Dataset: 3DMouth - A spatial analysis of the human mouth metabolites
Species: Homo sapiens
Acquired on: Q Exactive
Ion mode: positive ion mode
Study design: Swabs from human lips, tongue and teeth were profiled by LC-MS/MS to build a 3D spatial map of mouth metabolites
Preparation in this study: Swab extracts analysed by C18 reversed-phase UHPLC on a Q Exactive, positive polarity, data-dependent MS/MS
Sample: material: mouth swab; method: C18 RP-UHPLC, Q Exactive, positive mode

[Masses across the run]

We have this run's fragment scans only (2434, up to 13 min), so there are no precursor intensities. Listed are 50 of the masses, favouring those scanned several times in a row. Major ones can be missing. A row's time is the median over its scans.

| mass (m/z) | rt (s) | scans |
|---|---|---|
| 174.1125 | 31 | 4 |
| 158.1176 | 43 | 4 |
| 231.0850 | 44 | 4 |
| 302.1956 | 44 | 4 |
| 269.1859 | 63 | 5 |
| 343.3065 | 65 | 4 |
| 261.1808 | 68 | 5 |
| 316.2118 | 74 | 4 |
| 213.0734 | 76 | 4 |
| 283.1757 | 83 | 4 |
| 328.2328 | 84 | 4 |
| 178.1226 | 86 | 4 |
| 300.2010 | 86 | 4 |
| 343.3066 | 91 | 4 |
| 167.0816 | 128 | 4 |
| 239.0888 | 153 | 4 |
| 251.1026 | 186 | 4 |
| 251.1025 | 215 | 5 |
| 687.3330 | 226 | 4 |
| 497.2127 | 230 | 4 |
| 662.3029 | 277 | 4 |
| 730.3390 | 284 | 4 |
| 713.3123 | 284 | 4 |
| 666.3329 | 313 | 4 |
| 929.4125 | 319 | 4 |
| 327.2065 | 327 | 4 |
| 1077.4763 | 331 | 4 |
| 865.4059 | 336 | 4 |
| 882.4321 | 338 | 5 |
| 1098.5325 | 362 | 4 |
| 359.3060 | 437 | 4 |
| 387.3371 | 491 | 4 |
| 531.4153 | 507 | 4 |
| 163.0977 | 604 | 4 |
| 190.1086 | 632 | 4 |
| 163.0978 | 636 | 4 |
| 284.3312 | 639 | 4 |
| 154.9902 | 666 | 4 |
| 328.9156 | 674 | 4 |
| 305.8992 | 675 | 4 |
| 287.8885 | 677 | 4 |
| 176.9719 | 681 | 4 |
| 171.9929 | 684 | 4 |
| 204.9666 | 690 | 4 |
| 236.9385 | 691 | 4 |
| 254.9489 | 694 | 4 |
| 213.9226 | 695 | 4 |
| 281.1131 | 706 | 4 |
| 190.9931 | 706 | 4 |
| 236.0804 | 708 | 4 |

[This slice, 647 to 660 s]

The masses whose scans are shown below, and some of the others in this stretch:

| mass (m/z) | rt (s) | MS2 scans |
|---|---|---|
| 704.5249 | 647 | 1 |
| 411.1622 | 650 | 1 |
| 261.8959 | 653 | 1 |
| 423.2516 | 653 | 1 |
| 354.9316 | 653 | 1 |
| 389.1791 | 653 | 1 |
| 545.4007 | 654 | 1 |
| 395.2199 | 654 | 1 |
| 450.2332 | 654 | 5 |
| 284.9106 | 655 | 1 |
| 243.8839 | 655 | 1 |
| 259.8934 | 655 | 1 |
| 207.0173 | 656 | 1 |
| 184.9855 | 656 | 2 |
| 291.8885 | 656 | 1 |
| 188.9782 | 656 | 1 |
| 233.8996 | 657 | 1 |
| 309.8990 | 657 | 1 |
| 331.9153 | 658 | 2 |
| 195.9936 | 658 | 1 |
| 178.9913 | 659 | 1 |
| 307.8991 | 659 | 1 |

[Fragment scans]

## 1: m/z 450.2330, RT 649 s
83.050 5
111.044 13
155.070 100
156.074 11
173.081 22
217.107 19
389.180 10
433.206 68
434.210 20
Mass differences fit NH3 to 433.206. Assigned product ions: 433.206 C20H33O10+, 217.107 C10H17O5+. [M+NH4]+ of C20H32O10, probably 1,4,7,14,17,20-hexaoxacyclohexacosane-8,13,21,26-tetrone, O=C1CCCCC(=O)OCCOCCOC(=O)CCCCC(=O)OCCOCCO1. Likely class: Carboxylic acids and derivatives.
Chance of each structure for C20H32O10 [M+NH4]+:
0.74 1,4,7,14,17,20-hexaoxacyclohexacosane-8,13,21,26-tetrone, O=C1CCCCC(=O)OCCOCCOC(=O)CCCCC(=O)OCCOCCO1
0.26 other

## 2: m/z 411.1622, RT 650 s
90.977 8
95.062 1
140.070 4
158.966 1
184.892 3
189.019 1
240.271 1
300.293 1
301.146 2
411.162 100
Best ion formula, uncertain: C18H28NaO9+. Another ion of the same compound would help confirm this.

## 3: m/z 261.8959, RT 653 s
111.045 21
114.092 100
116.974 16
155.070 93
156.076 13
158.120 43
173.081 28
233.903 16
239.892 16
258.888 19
Likely inorganic or metal-containing ion. A better scan would help confirm this.

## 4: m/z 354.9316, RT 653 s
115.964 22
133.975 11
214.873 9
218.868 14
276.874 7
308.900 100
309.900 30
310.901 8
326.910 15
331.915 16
Likely inorganic or metal-containing ion.

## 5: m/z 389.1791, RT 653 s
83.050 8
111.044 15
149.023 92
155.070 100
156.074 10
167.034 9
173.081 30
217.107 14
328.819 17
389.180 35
Assigned product ions: 217.107 C10H17O5+, 167.034 C8H7O4+, 149.023 C8H5O3+, 111.044 C6H7O2+. Tentatively 1,4,7,14,17-pentaoxacyclotricosane-8,13,18,23-tetrone, O=C1CCCCC(=O)OCCOC(=O)CCCCC(=O)OCCOCCO1 (C18H28O9, [M+H]+).
Chance of each structure for C18H28O9 [M+H]+:
0.64 1,4,7,14,17-pentaoxacyclotricosane-8,13,18,23-tetrone, O=C1CCCCC(=O)OCCOC(=O)CCCCC(=O)OCCOCCO1
0.36 other

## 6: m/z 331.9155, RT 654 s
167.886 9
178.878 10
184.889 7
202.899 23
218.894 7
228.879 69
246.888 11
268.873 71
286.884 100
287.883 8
Likely inorganic or metal-containing ion.

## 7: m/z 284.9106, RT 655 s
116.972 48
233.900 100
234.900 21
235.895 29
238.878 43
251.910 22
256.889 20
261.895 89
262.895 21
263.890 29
Likely inorganic or metal-containing ion.

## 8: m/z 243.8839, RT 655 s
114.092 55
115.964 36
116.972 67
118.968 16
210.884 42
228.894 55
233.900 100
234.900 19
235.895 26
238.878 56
Likely inorganic or metal-containing ion.

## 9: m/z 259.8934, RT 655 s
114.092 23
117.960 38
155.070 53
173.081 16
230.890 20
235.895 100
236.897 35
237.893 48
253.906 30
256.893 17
Likely inorganic or metal-containing ion.

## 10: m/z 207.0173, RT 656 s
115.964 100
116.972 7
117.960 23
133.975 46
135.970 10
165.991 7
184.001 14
Likely inorganic or metal-containing ion.

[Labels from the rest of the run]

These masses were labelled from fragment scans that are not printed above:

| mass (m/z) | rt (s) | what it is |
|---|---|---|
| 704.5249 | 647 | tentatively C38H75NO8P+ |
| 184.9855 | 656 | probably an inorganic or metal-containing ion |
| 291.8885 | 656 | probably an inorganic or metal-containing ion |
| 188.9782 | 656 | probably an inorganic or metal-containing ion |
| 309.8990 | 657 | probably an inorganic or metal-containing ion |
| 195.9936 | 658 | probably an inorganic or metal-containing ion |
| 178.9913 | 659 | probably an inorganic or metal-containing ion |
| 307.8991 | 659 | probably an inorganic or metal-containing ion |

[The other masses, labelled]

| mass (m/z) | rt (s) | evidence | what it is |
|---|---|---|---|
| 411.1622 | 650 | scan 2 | tentatively C18H28NaO9+ |
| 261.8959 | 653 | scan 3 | probably an inorganic or metal-containing ion |
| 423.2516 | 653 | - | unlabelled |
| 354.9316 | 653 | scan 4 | probably an inorganic or metal-containing ion |
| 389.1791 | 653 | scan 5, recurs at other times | tentatively 1,4,7,14,17-pentaoxacyclotricosane-8,13,18,23-tetrone, C18H28O9 [M+H]+, usually a lab contaminant (perhaps background, or a peak's tail) |
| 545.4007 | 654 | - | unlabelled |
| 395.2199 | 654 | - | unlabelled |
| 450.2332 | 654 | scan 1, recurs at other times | likely 1,4,7,14,17,20-hexaoxacyclohexacosane-8,13,21,26-tetrone, C20H32O10 [M+NH4]+, usually a lab contaminant (perhaps background, or a peak's tail) |
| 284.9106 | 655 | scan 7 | probably an inorganic or metal-containing ion |
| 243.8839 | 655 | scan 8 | probably an inorganic or metal-containing ion |
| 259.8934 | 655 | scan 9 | probably an inorganic or metal-containing ion |
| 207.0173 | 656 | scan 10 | probably an inorganic or metal-containing ion |
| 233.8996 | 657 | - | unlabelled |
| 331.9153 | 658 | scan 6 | probably an inorganic or metal-containing ion |